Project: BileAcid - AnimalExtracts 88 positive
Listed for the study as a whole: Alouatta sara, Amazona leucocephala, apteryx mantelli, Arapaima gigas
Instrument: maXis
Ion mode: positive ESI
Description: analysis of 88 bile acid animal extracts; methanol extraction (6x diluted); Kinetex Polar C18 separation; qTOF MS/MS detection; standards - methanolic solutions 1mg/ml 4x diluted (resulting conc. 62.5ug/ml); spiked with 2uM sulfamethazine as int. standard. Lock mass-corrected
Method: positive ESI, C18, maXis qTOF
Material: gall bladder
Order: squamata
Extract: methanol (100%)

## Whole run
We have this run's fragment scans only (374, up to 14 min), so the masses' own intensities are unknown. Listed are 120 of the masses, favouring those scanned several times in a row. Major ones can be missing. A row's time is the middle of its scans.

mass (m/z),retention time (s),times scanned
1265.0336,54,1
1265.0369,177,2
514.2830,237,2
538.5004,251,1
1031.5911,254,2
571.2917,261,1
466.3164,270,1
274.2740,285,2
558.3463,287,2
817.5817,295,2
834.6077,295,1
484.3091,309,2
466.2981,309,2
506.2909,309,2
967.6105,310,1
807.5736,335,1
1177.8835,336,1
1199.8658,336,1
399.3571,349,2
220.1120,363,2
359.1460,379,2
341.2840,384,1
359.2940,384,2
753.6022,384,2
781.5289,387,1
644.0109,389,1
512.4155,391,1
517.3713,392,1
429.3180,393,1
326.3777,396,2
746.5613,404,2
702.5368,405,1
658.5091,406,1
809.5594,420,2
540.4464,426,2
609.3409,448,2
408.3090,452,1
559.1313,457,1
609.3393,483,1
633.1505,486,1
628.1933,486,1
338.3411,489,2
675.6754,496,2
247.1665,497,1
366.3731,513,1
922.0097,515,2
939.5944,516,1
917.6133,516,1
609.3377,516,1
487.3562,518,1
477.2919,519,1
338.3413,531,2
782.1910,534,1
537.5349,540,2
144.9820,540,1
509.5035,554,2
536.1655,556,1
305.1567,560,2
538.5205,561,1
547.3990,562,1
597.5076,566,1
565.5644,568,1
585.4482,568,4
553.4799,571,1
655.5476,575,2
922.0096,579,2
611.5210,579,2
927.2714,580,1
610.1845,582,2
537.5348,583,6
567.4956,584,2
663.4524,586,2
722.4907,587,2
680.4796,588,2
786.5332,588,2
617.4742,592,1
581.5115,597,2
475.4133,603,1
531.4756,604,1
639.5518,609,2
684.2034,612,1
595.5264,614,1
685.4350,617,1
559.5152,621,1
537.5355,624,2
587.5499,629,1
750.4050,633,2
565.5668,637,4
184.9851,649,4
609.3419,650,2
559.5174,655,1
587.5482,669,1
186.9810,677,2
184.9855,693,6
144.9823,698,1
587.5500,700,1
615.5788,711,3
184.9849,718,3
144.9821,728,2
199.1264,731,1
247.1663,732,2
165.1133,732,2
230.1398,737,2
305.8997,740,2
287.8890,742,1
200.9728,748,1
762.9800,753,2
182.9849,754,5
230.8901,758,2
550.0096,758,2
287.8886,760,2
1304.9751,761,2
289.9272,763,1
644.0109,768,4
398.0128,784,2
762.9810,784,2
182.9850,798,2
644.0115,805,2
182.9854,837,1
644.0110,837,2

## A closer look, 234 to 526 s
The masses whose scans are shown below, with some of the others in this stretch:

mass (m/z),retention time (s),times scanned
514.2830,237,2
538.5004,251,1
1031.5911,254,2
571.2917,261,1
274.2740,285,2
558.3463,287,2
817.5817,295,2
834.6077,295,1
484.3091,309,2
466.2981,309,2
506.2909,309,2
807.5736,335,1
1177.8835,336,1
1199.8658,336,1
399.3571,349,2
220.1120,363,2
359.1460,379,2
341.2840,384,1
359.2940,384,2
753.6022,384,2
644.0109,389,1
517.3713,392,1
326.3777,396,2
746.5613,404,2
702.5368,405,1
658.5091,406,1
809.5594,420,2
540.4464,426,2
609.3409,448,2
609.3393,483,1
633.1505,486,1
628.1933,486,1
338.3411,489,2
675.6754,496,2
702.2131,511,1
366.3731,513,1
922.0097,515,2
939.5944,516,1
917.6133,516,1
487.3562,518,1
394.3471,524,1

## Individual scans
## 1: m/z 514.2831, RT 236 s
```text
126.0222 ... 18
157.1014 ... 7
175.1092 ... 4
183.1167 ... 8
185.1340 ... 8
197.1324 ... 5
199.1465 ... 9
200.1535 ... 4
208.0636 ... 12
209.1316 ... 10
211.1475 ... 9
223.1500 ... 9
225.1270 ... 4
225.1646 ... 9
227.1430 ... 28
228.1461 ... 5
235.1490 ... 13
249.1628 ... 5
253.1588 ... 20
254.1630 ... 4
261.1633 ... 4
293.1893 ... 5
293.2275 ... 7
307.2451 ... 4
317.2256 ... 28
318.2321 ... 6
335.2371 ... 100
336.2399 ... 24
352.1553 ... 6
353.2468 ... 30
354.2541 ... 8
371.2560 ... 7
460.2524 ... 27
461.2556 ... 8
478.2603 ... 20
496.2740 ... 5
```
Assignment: Likely 7-oxo-taurodeoxycholate, CC(CCC(=O)NCCS(=O)(=O)O)C1CCC2C3C(=O)CC4CC(O)CCC4(C)C3CC(O)C12C (C26H43NO7S, [M+H]+). (p = 0.70). Likely class: Steroids and steroid derivatives.
Structure candidates for C26H43NO7S [M+H]+, most likely first:
7-oxo-taurodeoxycholate, CC(CCC(=O)NCCS(=O)(=O)O)C1CCC2C3C(=O)CC4CC(O)CCC4(C)C3CC(O)C12C: 70%
other: 30%

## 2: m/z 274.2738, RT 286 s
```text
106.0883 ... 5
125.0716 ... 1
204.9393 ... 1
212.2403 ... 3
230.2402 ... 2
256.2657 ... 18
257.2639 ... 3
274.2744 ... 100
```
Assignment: Ion formula C16H36NO2+; adduct and structure open. This scan alone may not settle the call.

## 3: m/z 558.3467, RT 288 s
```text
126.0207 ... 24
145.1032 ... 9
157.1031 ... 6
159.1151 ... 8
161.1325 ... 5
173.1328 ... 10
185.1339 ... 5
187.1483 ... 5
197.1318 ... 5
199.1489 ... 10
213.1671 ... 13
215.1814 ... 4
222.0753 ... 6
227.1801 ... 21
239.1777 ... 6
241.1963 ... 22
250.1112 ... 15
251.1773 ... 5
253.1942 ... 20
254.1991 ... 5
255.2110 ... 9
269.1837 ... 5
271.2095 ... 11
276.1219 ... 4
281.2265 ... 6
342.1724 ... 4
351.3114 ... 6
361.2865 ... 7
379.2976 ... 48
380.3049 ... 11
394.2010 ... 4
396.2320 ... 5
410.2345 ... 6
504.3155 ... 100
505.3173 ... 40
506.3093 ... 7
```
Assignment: [M+H]+ of C29H51NO7S; a weak lead is CC(CCCC(C)C1CCC2C3C(O)CC4CC(O)CCC4(C)C3CC(O)C12C)C(=O)NCCS(=O)(=O)O or something close to it. (p = 0.52). Likely class: Steroids and steroid derivatives.
Structure candidates for C29H51NO7S [M+H]+, most likely first:
CC(CCCC(C)C1CCC2C3C(O)CC4CC(O)CCC4(C)C3CC(O)C12C)C(=O)NCCS(=O)(=O)O: 42%
other: 58%

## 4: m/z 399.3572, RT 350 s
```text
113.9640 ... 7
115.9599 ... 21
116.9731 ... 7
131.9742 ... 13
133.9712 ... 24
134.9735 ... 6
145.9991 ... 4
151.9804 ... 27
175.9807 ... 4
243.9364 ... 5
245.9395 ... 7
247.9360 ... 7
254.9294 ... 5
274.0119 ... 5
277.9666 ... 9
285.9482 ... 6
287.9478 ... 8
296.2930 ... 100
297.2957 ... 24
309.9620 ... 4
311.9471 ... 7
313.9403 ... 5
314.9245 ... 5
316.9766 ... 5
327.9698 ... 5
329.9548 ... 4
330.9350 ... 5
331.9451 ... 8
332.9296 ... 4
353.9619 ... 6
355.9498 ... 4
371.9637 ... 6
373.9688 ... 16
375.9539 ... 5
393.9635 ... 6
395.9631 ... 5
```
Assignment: Ion formula probably C23H47N2O3+. Some main peaks are unassigned, so the spectrum may be mixed.

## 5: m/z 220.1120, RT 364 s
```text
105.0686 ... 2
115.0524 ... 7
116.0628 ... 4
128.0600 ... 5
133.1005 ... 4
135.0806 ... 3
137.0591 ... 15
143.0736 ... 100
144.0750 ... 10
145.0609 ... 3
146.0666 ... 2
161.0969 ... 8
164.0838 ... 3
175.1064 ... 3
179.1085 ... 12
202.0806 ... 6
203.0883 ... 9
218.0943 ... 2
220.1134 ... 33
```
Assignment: Ion C16H14N+, likely [M+H]+ of C16H13N; structure open. The call may need more than this one scan. (p = 0.70).
Structure candidates for C16H13N [M+H]+, most likely first:
N-Phenyl-1-naphthylamine, c1ccc(Nc2cccc3ccccc23)cc1: 42%
N-Phenyl-2-naphthylamine, c1ccc(Nc2ccc3ccccc3c2)cc1: 20%
C1=CC(=CNc2ccc3ccccc3c2)C=C1: 3%
other: 35%

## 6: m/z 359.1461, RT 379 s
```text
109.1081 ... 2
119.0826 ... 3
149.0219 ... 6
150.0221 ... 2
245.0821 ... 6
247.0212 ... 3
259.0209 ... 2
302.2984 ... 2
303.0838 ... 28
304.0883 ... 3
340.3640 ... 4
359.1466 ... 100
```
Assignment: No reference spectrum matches. No formula scored well. Neutral losses: C4H8 to 303.0838.

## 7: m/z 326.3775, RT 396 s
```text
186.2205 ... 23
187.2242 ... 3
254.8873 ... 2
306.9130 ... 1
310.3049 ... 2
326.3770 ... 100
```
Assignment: [M]+ of C22H48N; a weak lead is Didecyl-dimethylammonium, CCCCCCCCCC[N+](C)(C)CCCCCCCCCC or something close to it.

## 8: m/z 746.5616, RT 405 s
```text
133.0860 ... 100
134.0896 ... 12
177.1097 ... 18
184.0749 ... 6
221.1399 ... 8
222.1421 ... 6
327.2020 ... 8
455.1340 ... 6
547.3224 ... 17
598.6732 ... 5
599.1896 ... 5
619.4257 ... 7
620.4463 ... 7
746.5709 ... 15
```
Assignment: Ion C37H80NO13+, likely [M+NH4]+ of C37H76O13; structure open. (p = 0.70) Likely class: Organooxygen compounds. This scan alone may not settle the call.

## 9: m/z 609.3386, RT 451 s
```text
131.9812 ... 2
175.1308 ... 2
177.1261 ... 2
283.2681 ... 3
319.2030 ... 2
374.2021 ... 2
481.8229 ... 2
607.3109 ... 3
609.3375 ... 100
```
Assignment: Ion formula probably C34H50NaO8+. This scan alone may not settle the call.

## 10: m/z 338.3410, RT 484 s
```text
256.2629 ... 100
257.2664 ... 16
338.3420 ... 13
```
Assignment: Likely N-cyclohexylhexadecanamide, CCCCCCCCCCCCCCCC(=O)NC1CCCCC1 or a close isomer (C22H43NO, [M+H]+). (p = 0.75) Likely class: Fatty Acyls.

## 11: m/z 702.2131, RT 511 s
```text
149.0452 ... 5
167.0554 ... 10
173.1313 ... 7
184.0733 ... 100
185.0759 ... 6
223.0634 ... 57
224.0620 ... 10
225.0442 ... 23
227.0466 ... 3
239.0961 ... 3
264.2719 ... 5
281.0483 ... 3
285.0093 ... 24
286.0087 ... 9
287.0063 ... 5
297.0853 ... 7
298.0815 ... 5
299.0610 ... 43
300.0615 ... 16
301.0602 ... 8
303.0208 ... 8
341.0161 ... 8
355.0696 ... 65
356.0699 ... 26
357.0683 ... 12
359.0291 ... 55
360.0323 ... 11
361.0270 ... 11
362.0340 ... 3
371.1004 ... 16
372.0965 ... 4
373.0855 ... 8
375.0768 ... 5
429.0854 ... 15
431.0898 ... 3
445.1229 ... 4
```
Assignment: Likely siloxane background ion. (p = 0.95)

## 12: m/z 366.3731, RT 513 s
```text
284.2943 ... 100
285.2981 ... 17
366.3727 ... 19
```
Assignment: Likely N-cyclohexyloctadecanamide, CCCCCCCCCCCCCCCCCC(=O)NC1CCCCC1 or a close isomer (C24H47NO, [M+H]+). (p = 0.78) Likely class: Fatty Acyls.

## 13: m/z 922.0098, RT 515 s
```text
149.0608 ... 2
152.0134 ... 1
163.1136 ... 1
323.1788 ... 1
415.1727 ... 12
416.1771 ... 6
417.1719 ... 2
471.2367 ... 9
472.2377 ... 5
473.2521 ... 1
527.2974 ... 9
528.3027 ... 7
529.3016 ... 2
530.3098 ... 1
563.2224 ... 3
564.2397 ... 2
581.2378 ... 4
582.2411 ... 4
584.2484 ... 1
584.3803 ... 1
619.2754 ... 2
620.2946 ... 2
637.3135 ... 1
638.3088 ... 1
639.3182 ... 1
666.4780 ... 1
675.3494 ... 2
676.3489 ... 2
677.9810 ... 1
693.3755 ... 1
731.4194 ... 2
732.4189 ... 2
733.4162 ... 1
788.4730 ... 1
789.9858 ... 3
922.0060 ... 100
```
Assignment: Likely siloxane background ion. This scan alone may not settle the call. (p = 0.93)

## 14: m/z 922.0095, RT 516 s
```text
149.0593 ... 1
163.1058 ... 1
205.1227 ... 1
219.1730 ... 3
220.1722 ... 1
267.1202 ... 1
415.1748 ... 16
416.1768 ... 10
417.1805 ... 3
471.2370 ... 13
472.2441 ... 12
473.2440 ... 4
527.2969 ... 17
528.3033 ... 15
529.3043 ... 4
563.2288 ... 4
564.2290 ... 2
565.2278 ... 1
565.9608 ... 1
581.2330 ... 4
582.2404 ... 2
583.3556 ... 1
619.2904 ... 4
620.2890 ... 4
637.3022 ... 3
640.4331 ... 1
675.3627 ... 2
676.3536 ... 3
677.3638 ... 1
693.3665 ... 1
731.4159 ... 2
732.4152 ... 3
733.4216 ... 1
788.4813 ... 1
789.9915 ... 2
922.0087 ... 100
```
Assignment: Likely siloxane background ion. This scan alone may not settle the call. (p = 0.93)

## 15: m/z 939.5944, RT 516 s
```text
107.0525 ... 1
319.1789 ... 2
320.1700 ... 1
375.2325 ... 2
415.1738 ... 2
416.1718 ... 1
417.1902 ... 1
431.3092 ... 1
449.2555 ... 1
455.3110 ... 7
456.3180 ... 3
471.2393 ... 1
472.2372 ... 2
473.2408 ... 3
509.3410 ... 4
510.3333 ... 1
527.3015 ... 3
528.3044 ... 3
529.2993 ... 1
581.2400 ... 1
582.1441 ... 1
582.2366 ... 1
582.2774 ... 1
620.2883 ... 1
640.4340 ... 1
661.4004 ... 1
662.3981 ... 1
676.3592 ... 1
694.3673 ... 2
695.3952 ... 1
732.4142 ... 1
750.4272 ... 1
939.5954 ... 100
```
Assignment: Ion formula probably C56H84NaO10+. This ion alone may not settle the call.

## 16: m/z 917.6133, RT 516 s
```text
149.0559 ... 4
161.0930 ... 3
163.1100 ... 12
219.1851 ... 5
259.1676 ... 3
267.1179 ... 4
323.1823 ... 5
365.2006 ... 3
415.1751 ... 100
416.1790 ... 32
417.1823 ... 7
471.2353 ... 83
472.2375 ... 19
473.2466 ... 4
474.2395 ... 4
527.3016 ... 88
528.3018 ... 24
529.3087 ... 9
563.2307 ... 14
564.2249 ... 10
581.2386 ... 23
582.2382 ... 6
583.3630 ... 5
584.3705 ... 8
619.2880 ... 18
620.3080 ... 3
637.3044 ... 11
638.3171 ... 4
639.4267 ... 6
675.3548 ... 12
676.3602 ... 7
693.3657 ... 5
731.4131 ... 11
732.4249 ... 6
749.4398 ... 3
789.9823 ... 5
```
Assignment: [M+H]+ of C56H84O10; best candidate, uncertain: CC(C)(C)c1cc(CCC(=O)OCC(CO)(COC(=O)CCc2cc(C(C)(C)C)c(O)c(C(C)(C)C)c2)COC(=O)CCc2cc(C(C)(C)C)c(O)c(C(C)(C)C)c2)cc(C(C)(C)C)c1O. This scan alone may not settle the call. (p = 0.68).
Structure candidates for C56H84O10 [M+H]+, most likely first:
CC(C)(C)c1cc(CCC(=O)OCC(CO)(COC(=O)CCc2cc(C(C)(C)C)c(O)c(C(C)(C)C)c2)COC(=O)CCc2cc(C(C)(C)C)c(O)c(C(C)(C)C)c2)cc(C(C)(C)C)c1O: 68%
other: 32%

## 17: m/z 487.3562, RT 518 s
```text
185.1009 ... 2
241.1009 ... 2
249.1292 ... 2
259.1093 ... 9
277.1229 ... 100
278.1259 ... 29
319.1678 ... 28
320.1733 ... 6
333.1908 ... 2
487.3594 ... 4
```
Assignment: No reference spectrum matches. Tentative formulas, best first: C34H47O2+, score 0.13.

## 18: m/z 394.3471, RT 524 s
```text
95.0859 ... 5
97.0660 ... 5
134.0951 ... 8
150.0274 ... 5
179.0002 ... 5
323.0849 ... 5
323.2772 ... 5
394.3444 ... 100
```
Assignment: Ion formula probably C28H44N+.

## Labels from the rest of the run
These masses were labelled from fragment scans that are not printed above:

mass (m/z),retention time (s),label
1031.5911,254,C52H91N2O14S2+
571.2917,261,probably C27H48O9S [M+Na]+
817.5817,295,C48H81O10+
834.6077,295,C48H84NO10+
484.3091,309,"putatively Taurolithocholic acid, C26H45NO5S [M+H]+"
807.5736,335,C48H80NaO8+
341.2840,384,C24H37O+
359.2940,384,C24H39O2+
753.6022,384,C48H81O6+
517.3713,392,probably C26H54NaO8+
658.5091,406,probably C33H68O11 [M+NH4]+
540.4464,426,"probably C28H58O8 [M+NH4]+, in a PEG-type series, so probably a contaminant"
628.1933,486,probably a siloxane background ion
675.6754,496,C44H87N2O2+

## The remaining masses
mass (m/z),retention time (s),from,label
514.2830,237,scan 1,"likely 7-oxo-taurodeoxycholate, C26H43NO7S [M+H]+"
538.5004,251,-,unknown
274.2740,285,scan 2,probably C16H36NO2+
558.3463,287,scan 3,"tentatively CC(CCCC(C)C1CCC2C3C(O)CC4CC(O)CCC4(C)C3CC(O)C12C)C(=O)NCCS(=O)(=O)O or an isomer, C29H51NO7S [M+H]+"
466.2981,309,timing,probably [M+H-H2O]+ of the molecule that gives 484.3091 (putatively Taurolithocholic acid)
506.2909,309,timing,probably [M+Na]+ of the molecule that gives 484.3091 (putatively Taurolithocholic acid)
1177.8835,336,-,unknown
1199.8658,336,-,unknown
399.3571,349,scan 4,tentatively C23H47N2O3+ (the spectrum may be mixed)
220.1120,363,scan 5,probably C16H13N [M+H]+
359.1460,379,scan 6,unknown
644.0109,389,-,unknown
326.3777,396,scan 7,"tentatively Didecyl-dimethylammonium or an isomer, C22H48N [M]+, usually a lab contaminant"
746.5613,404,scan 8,probably C37H76O13 [M+NH4]+
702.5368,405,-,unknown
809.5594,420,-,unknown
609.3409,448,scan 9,tentatively C34H50NaO8+
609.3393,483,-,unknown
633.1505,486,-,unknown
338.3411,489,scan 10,"likely N-cyclohexylhexadecanamide or an isomer, C22H43NO [M+H]+, usually a lab contaminant"
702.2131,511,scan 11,probably a siloxane background ion
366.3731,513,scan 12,"likely N-cyclohexyloctadecanamide or an isomer, C24H47NO [M+H]+, usually a lab contaminant"
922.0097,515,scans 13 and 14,probably a siloxane background ion
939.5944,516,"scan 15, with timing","probably [M+Na]+ of the molecule that gives 917.6133 (C56H84O10), usually a lab contaminant"
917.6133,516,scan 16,"tentatively CC(C)(C)c1cc(CCC(=O)OCC(CO)(COC(=O)CCc2cc(C(C)(C)C)c(O)c(C(C)(C)C)c2)COC(=O)CCc2cc(C(C)(C)C)c(O)c(C(C)(C)C)c2)cc(C(C)(C)C)c1O, C56H84O10 [M+H]+, usually a lab contaminant"
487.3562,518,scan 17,unknown
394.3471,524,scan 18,tentatively C28H44N+

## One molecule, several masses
- At 309 s, 3 masses probably come from one molecule, putatively Taurolithocholic acid (C26H45NO5S): 484.3091 [M+H]+, 506.2909 [M+Na]+ and 466.2981 [M+H-H2O]+.
- At 516 s, 2 masses probably come from one molecule, tentatively CC(C)(C)c1cc(CCC(=O)OCC(CO)(COC(=O)CCc2cc(C(C)(C)C)c(O)c(C(C)(C)C)c2)COC(=O)CCc2cc(C(C)(C)C)c(O)c(C(C)(C)C)c2)cc(C(C)(C)C)c1O (C56H84O10), usually a lab contaminant: 917.6133 [M+H]+ and 939.5944 [M+Na]+.